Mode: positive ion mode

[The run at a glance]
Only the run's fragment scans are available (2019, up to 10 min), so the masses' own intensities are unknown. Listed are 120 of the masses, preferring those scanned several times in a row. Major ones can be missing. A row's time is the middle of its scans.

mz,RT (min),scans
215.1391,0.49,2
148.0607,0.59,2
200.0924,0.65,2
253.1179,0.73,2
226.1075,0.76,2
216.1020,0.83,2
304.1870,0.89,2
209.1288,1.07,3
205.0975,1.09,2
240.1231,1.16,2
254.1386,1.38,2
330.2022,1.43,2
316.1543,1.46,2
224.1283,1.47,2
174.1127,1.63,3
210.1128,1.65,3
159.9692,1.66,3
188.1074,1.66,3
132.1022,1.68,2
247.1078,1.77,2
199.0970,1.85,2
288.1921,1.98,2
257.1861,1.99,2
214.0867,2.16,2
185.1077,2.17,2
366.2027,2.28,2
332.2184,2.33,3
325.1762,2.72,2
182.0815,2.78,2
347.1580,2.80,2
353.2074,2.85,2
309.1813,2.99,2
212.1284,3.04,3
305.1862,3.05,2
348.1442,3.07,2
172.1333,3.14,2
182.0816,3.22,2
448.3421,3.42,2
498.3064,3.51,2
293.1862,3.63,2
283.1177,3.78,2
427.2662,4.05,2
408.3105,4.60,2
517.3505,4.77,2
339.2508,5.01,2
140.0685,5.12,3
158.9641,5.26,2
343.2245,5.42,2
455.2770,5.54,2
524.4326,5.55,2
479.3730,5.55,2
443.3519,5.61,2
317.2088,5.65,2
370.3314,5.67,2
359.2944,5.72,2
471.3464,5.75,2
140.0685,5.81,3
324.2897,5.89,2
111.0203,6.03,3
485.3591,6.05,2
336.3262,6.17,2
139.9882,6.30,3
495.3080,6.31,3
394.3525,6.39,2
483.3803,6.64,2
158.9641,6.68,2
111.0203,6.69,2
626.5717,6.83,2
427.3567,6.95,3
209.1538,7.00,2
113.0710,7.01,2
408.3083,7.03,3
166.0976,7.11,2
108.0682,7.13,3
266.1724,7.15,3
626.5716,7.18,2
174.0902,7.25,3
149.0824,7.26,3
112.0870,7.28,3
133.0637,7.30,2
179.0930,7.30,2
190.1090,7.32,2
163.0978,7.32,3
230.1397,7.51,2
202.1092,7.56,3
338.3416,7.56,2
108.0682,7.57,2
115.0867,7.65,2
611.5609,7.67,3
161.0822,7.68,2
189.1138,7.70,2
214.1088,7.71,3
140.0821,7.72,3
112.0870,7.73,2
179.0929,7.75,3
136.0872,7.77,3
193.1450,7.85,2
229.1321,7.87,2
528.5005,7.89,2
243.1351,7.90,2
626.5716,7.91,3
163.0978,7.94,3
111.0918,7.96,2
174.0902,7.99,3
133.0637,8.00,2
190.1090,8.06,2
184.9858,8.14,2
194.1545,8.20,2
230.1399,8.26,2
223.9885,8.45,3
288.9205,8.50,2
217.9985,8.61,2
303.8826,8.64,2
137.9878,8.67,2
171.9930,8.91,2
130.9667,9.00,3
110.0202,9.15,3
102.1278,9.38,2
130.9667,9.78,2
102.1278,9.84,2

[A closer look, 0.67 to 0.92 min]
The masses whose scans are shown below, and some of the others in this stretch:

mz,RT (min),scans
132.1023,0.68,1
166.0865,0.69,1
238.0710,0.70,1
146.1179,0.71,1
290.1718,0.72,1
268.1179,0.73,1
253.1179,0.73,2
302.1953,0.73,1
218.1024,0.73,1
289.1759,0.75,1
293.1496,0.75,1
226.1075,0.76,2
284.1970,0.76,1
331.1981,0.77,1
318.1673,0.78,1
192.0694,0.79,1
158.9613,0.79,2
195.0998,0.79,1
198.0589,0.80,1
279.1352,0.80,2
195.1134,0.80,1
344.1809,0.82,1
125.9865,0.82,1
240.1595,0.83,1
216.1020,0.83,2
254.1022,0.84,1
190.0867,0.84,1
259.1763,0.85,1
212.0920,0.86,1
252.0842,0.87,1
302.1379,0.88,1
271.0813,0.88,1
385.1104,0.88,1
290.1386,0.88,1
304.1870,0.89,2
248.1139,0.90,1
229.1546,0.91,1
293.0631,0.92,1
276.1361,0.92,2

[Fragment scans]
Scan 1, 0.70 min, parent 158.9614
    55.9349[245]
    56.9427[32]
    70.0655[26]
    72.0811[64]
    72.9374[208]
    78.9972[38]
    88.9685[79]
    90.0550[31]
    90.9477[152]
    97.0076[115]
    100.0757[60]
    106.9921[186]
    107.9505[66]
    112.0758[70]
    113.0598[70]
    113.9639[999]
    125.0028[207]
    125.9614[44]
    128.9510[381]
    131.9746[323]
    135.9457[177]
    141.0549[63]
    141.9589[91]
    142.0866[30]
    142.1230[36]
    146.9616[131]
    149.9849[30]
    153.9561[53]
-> Reads as salt cluster ion. Estimated probability 0.80.

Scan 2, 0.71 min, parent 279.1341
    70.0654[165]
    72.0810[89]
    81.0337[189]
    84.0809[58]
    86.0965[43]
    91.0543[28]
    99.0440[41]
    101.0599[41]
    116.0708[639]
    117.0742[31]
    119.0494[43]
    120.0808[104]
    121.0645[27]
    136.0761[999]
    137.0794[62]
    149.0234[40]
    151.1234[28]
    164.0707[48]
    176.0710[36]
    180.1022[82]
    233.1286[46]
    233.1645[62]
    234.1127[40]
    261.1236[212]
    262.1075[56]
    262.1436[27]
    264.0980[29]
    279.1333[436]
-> Tentative: tyrosyl-proline (C14H18N2O4, [M+H]+), NC(Cc1ccc(O)cc1)C(=O)N1CCCC1C(=O)O, or a close isomer.
Peak formulas, by exact mass:
70.0654 C4H8N+
72.0810 C4H10N+
84.0809 C5H10N+
86.0965 C5H12N+
91.0543 C7H7+
116.0708 C5H10NO2+
119.0494 C8H7O+
120.0808 C8H10N+
121.0645 C8H9O+
136.0761 C8H10NO+
149.0234 C8H5O3+
234.1127 C13H16NO3+ (CH3NO lost)
262.1075 C14H16NO4+ (NH3 lost)
279.1333 C14H19N2O4+ (precursor)

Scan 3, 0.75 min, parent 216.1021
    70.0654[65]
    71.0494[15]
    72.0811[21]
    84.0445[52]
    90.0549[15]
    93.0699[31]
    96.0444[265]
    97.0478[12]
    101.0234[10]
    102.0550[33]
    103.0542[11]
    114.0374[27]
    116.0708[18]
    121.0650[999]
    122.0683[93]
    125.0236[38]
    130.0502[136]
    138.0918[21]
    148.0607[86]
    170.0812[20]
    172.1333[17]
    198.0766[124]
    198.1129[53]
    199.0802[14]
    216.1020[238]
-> Best ion formula, uncertain: C13H14NO2+. Estimated probability 0.62.
Peak formulas, by exact mass:
70.0654 C4H8N+
84.0445 C4H6NO+
96.0444 C5H6NO+
121.0650 C8H9O+ (C5H5NO lost)
216.1020 C13H14NO2+ (precursor)

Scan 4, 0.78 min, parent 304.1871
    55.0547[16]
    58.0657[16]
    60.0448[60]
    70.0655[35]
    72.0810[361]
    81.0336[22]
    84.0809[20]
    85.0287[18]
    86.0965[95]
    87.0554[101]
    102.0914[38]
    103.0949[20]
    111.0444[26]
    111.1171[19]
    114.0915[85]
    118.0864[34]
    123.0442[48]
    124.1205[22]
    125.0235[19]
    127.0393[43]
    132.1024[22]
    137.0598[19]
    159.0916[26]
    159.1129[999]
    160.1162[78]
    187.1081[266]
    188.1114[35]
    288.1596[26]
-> Tentatively Ser-Val-Val, CC(C)C(NC(=O)C(NC(=O)C(N)CO)C(C)C)C(=O)O or a related isomer (C13H25N3O5, [M+H]+). Estimated probability 0.64.
Peak formulas, by exact mass:
60.0448 C2H6NO+
72.0810 C4H10N+
86.0965 C5H12N+
87.0554 C3H7N2O+
114.0915 C6H12NO+
123.0442 C7H7O2+
127.0393 C6H7O3+
159.1129 C7H15N2O2+
187.1081 C8H15N2O3+

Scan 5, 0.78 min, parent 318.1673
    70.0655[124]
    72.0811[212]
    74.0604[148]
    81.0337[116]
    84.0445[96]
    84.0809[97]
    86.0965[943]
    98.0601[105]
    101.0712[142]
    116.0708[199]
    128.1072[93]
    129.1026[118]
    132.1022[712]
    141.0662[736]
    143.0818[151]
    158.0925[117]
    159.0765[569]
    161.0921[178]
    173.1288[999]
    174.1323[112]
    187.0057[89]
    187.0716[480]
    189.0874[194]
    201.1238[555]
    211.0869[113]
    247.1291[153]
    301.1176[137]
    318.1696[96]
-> Likely formula C13H23N3O6 ([M+H]+, ion C13H24N3O6+). Estimated probability 0.95.
Peak formulas, by exact mass:
70.0655 C4H8N+
72.0811 C4H10N+
74.0604 C3H8NO+
81.0337 C5H5O+
84.0445 C4H6NO+
84.0809 C5H10N+
86.0965 C5H12N+
98.0601 C5H8NO+
101.0712 C4H9N2O+
116.0708 C5H10NO2+
128.1072 C7H14NO+
129.1026 C6H13N2O+
132.1022 C6H14NO2+
141.0662 C6H9N2O2+
143.0818 C6H11N2O2+
158.0925 C6H12N3O2+
159.0765 C6H11N2O3+
161.0921 C6H13N2O3+
173.1288 C8H17N2O2+
187.0716 C7H11N2O4+
189.0874 C7H13N2O4+
201.1238 C9H17N2O3+
247.1291 C10H19N2O5+ (C3H5NO lost)
318.1696 C13H24N3O6+ (precursor)

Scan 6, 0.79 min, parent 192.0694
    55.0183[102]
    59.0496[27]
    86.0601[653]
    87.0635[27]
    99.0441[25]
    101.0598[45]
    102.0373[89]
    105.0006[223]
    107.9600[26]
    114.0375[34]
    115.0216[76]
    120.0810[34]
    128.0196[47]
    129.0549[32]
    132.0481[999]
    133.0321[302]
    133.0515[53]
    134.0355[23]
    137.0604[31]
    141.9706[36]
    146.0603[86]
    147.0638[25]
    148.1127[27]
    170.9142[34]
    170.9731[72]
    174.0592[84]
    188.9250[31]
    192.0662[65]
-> Likely 3-(2-acetamidoethylsulfanyl)propanoic acid, CC(=O)NCCSCCC(=O)O (C7H13NO3S, [M+H]+). Estimated probability 0.72. Likely class: Carboxylic acids and derivatives.
Ranked candidates for C7H13NO3S [M+H]+:
0.72 3-(2-acetamidoethylsulfanyl)propanoic acid, CC(=O)NCCSCCC(=O)O
0.28 none of these
Peak formulas, by exact mass:
55.0183 C3H3O+
86.0601 C4H8NO+ (piece *CCNC(C)=O)
101.0598 C5H9O2+ (C2H5NOS lost)
102.0373 C4H8NS+ (C3H6O3 lost)
105.0006 C3H5O2S+ (C4H9NO lost)
115.0216 C5H7OS+ (C2H7NO2 lost)
132.0481 C5H10NOS+ (piece *CSCCNC(C)=O)
133.0321 C5H9O2S+ (piece *CCSCCC(=O)O)
174.0592 C7H12NO2S+ (H2O lost)

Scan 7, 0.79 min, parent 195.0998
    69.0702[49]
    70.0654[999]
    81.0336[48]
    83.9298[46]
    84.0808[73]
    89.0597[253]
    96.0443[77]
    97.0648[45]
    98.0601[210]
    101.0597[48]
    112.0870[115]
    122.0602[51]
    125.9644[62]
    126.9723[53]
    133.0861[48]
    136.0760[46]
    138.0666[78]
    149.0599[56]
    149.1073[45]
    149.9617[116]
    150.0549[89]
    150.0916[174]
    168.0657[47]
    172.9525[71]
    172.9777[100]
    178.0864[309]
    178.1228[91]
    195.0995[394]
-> By mass alone: 150.0916 C9H12NO+, 138.0666 C6H8N3O+, 122.0602 C7H8NO+, 112.0870 C5H10N3+, 89.0597 C4H9O2+, 84.0808 C5H10N+, 70.0654 C4H8N+.

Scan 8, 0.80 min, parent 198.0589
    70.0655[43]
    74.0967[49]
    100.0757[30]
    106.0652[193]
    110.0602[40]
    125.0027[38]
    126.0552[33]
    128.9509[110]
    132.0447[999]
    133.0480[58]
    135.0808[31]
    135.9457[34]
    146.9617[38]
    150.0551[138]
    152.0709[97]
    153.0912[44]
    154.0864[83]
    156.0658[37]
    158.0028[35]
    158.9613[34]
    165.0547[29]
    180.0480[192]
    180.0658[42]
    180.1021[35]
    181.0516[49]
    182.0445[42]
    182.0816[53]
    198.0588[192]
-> Reads as calcium adduct ion (CaC11H12N+). Estimated probability 0.60.

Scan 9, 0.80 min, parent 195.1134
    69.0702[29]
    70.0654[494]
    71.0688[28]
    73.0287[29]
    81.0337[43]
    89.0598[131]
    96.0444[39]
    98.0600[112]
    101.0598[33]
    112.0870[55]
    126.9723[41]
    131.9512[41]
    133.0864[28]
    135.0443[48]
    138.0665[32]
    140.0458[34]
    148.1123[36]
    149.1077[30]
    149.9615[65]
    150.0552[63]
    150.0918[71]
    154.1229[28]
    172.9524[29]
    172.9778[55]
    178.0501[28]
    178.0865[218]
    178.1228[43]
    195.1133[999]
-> Best ion formula, uncertain: C10H15N2O2+. Estimated probability 0.57.
Peak formulas, by exact mass:
69.0702 C5H9+
70.0654 C4H8N+
73.0287 C3H5O2+
81.0337 C5H5O+
96.0444 C5H6NO+ (C5H9NO lost)
98.0600 C5H8NO+ (C5H7NO lost)
101.0598 C5H9O2+ (C5H6N2 lost)
135.0443 C8H7O2+ (C2H8N2 lost)
149.1077 C9H13N2+ (CH2O2 lost)
150.0552 C8H8NO2+ (C2H7N lost)
150.0918 C9H12NO+ (CH3NO lost)
178.0865 C10H12NO2+ (NH3 lost)
195.1133 C10H15N2O2+ (precursor)

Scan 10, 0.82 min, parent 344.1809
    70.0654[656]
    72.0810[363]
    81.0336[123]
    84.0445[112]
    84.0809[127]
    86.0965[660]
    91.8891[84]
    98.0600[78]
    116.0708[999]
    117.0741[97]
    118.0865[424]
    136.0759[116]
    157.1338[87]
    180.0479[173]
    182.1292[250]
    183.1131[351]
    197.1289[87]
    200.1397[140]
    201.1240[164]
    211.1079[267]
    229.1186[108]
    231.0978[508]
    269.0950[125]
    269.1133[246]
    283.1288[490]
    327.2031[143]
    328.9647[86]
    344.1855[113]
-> Tentatively Leu-Asp-Pro, CC(C)CC(N)C(=O)NC(CC(=O)O)C(=O)N1CCCC1C(=O)O or a related isomer (C15H25N3O6, [M+H]+). Estimated probability 0.51.
Ranked candidates for C15H25N3O6 [M+H]+:
0.16 Leu-Asp-Pro, CC(C)CC(N)C(=O)NC(CC(=O)O)C(=O)N1CCCC1C(=O)O
0.08 Ile-Asp-Pro, CCC(C)C(N)C(=O)NC(CC(=O)O)C(=O)N1CCCC1C(=O)O
0.76 none of these
Peak formulas, by exact mass:
70.0654 C4H8N+
72.0810 C4H10N+
81.0336 C5H5O+
84.0445 C4H6NO+
84.0809 C5H10N+
86.0965 C5H12N+
98.0600 C5H8NO+
116.0708 C5H10NO2+
118.0865 C5H12NO2+
136.0759 C8H10NO+
157.1338 C8H17N2O+
182.1292 C9H16N3O+
183.1131 C9H15N2O2+
197.1289 C10H17N2O2+
200.1397 C9H18N3O2+
201.1240 C9H17N2O3+
211.1079 C10H15N2O3+
229.1186 C10H17N2O4+
231.0978 C9H15N2O5+
269.1133 C12H17N2O5+ (C3H9NO lost)
283.1288 C13H19N2O5+ (C2H7NO lost)
344.1855 C15H26N3O6+ (precursor)

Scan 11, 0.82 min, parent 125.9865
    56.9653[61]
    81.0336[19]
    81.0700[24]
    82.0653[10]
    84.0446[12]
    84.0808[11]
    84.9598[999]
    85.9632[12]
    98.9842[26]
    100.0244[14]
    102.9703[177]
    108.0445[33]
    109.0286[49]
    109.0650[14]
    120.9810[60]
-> Reads as calcium adduct ion (CaC3H4NO2+). Estimated probability 0.65.

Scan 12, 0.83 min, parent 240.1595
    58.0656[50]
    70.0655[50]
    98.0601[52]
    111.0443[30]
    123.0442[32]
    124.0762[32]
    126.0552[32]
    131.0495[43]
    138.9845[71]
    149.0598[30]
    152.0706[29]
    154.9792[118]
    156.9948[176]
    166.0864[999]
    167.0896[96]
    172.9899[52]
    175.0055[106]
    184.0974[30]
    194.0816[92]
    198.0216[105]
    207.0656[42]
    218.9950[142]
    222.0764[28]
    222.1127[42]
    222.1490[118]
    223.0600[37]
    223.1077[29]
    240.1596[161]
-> Likely formula C13H21NO3 ([M+H]+, ion C13H22NO3+). Estimated probability 0.97.
Ranked candidates for C13H21NO3 [M+H]+:
0.17 Salbutamol, CC(C)(C)NCC(O)c1ccc(O)c(CO)c1
0.04 CN(CC(O)c1ccc(O)c(O)c1)C(C)(C)C
0.03 CN(CC(O)c1cc(O)cc(O)c1)C(C)(C)C
0.76 none of these
Peak formulas, by exact mass:
58.0656 C3H8N+
70.0655 C4H8N+
98.0601 C5H8NO+
131.0495 C9H7O+
166.0864 C9H12NO2+ (C4H10O lost)
222.1490 C13H20NO2+ (H2O lost)
240.1596 C13H22NO3+ (precursor)

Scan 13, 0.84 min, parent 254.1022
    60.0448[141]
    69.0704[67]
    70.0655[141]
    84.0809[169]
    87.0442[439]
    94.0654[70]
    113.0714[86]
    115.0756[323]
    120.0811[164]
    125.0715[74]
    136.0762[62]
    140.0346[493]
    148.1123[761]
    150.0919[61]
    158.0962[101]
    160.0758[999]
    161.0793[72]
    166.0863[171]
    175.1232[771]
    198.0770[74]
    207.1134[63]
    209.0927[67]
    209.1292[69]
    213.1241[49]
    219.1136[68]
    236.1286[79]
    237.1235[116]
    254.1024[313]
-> Likely formula C12H15NO5 ([M+H]+, ion C12H16NO5+). Estimated probability 0.83.
Peak formulas, by exact mass:
60.0448 C2H6NO+
69.0704 C5H9+
70.0655 C4H8N+
84.0809 C5H10N+
87.0442 C4H7O2+
94.0654 C6H8N+
115.0756 C6H11O2+
120.0811 C8H10N+
136.0762 C8H10NO+
140.0346 C6H6NO3+
148.1123 C10H14N+
150.0919 C9H12NO+
158.0962 C11H12N+ (CH4O5 lost)
160.0758 C10H10NO+ (C2H6O4 lost)
166.0863 C9H12NO2+ (C3H4O3 lost)
198.0770 C9H12NO4+ (C3H4O lost)
254.1024 C12H16NO5+ (precursor)

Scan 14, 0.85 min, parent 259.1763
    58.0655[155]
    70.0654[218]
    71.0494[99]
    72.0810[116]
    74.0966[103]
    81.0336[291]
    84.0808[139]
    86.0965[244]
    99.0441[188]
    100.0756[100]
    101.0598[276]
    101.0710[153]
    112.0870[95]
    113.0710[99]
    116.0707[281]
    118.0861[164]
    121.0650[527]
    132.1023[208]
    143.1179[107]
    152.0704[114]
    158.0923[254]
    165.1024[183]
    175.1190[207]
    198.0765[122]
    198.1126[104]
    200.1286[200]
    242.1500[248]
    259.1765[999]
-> Best ion formula, uncertain: C11H23N4O3+. Estimated probability 0.85. Likely class: Carboxylic acids and derivatives.
Peak formulas, by exact mass:
58.0655 C3H8N+
70.0654 C4H8N+
71.0494 C4H7O+
72.0810 C4H10N+
74.0966 C4H12N+
81.0336 C5H5O+
84.0808 C5H10N+
86.0965 C5H12N+
99.0441 C5H7O2+
100.0756 C5H10NO+
101.0598 C5H9O2+
101.0710 C4H9N2O+
112.0870 C5H10N3+
113.0710 C5H9N2O+
116.0707 C5H10NO2+
118.0861 C5H12NO2+
121.0650 C8H9O+
132.1023 C6H14NO2+
143.1179 C7H15N2O+
152.0704 C8H10NO2+
158.0923 C6H12N3O2+
165.1024 C9H13N2O+
175.1190 C6H15N4O2+ (C5H8O lost)
198.1126 C10H16NO3+ (CH7N3 lost)
200.1286 C10H18NO3+ (CH5N3 lost)
242.1500 C11H20N3O3+ (NH3 lost)
259.1765 C11H23N4O3+ (precursor)

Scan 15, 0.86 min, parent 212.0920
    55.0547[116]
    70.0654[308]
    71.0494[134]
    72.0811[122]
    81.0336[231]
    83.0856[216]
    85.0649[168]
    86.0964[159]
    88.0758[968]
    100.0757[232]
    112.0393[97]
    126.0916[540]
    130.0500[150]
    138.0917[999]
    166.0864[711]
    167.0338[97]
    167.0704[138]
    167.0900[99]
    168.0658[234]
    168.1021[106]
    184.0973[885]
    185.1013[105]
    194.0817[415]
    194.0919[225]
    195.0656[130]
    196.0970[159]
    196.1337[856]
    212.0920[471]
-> Composition C10H14NO4+; not identified further. Estimated probability 1.00. Likely class: Carboxylic acids and derivatives.
Ranked candidates for C10H15NO5 [M+H-H2O]+:
0.12 2-(2-oxopiperidin-1-yl)pentanedioic acid, O=C(O)CCC(C(=O)O)N1CCCCC1=O
0.05 O=C(O)CCCCN1C(=O)CCC1C(=O)O (in silico)
0.83 none of these
Peak formulas, by exact mass:
55.0547 C4H7+
70.0654 C4H8N+
71.0494 C4H7O+
72.0811 C4H10N+
81.0336 C5H5O+
83.0856 C6H11+
85.0649 C5H9O+
88.0758 C4H10NO+
100.0757 C5H10NO+
112.0393 C5H6NO2+
126.0916 C7H12NO+ (C3H2O3 lost)
130.0500 C5H8NO3+ (C5H6O lost)
138.0917 C8H12NO+ (C2H2O3 lost)
166.0864 C9H12NO2+ (CH2O2 lost)
167.0338 C8H7O4+ (C2H7N lost)
167.0704 C9H11O3+ (CH3NO lost)
168.0658 C8H10NO3+ (C2H4O lost)
168.1021 C9H14NO2+ (CO2 lost)
184.0973 C9H14NO3+ (CO lost)
194.0817 C10H12NO3+ (H2O lost)
195.0656 C10H11O4+ (NH3 lost)
212.0920 C10H14NO4+ (precursor)

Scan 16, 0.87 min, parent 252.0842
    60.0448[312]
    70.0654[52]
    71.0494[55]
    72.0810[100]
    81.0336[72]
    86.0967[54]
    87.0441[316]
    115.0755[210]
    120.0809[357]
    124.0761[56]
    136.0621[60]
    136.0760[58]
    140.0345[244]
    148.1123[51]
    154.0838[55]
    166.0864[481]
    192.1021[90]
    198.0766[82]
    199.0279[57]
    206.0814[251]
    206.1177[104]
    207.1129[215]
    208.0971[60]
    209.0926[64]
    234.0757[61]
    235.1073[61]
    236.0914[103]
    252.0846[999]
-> Composition C10H15NNaO5+; not identified further. Estimated probability 0.98. Likely class: Carboxylic acids and derivatives. Another ion of the same compound would help confirm this.
Peak formulas, by exact mass:
60.0448 C2H6NO+
70.0654 C4H8N+
71.0494 C4H7O+
72.0810 C4H10N+
81.0336 C5H5O+
86.0967 C5H12N+
87.0441 C4H7O2+
115.0755 C6H11O2+
120.0809 C8H10N+
124.0761 C7H10NO+
136.0760 C8H10NO+
140.0345 C6H6NO3+
154.0838 C6H13NNaO2+ (C4H2O3 lost)
166.0864 C9H12NO2+ (CH3NaO3 lost)
198.0766 C9H12NO4+ (CH3NaO lost)
252.0846 C10H15NNaO5+ (precursor)

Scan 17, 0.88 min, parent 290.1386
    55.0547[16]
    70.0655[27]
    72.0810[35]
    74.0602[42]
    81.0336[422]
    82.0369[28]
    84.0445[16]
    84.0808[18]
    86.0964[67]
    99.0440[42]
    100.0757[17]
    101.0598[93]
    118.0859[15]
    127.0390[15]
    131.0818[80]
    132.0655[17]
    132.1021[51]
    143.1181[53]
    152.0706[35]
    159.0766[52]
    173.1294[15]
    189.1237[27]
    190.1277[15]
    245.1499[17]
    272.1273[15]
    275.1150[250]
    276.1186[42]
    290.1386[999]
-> Best ion formula, uncertain: C16H20NO4+. Estimated probability 0.81.
Peak formulas, by exact mass:
70.0655 C4H8N+
72.0810 C4H10N+
74.0602 C3H8NO+
81.0336 C5H5O+
84.0808 C5H10N+
86.0964 C5H12N+
99.0440 C5H7O2+
100.0757 C5H10NO+
101.0598 C5H9O2+
132.1021 C6H14NO2+
152.0706 C8H10NO2+
275.1150 C15H17NO4+•
290.1386 C16H20NO4+ (precursor)

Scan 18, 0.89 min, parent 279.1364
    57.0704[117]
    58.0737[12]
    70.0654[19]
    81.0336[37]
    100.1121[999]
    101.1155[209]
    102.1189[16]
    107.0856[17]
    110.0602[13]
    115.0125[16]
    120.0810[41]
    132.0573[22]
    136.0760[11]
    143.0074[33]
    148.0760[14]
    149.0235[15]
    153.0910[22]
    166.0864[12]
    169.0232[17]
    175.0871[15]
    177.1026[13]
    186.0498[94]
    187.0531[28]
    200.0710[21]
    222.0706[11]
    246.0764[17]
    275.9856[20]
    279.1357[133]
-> By mass alone: 100.1121 C6H14N+, 57.0704 C4H9+.

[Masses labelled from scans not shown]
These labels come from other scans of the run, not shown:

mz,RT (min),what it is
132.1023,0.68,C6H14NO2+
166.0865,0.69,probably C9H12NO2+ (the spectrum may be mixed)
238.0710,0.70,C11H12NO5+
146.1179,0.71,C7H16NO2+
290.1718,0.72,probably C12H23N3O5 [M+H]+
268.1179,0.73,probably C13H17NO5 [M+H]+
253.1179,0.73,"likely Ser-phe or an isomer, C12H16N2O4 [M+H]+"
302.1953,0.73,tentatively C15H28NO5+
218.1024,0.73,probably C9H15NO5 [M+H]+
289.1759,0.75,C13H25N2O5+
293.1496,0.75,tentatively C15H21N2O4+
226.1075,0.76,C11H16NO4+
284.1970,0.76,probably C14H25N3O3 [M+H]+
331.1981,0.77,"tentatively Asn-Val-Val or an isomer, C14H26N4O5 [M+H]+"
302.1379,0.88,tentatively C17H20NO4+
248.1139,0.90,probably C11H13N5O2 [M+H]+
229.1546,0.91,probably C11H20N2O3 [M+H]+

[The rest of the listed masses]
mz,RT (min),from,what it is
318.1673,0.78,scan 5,probably C13H23N3O6 [M+H]+
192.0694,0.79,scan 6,"likely 3-(2-acetamidoethylsulfanyl)propanoic acid, C7H13NO3S [M+H]+"
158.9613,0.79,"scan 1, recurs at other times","probably a salt cluster ion (perhaps background, or a peak's tail)"
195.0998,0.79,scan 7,unassigned
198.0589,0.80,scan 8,probably a calcium adduct ion
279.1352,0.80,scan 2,"tentatively tyrosyl-proline or an isomer, C14H18N2O4 [M+H]+"
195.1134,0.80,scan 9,tentatively C10H15N2O2+
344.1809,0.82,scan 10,"tentatively Leu-Asp-Pro or an isomer, C15H25N3O6 [M+H]+"
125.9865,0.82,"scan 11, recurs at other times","probably a calcium adduct ion (perhaps background, or a peak's tail)"
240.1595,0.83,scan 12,probably C13H21NO3 [M+H]+
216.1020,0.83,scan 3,tentatively C13H14NO2+
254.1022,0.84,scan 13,probably C12H15NO5 [M+H]+
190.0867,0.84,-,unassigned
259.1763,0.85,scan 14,tentatively C11H23N4O3+
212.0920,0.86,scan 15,C10H14NO4+
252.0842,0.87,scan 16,probably C10H15NNaO5+
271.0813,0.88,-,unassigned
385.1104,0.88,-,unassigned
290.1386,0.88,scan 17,tentatively C16H20NO4+
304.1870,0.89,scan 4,"tentatively Ser-Val-Val or an isomer, C13H25N3O5 [M+H]+"
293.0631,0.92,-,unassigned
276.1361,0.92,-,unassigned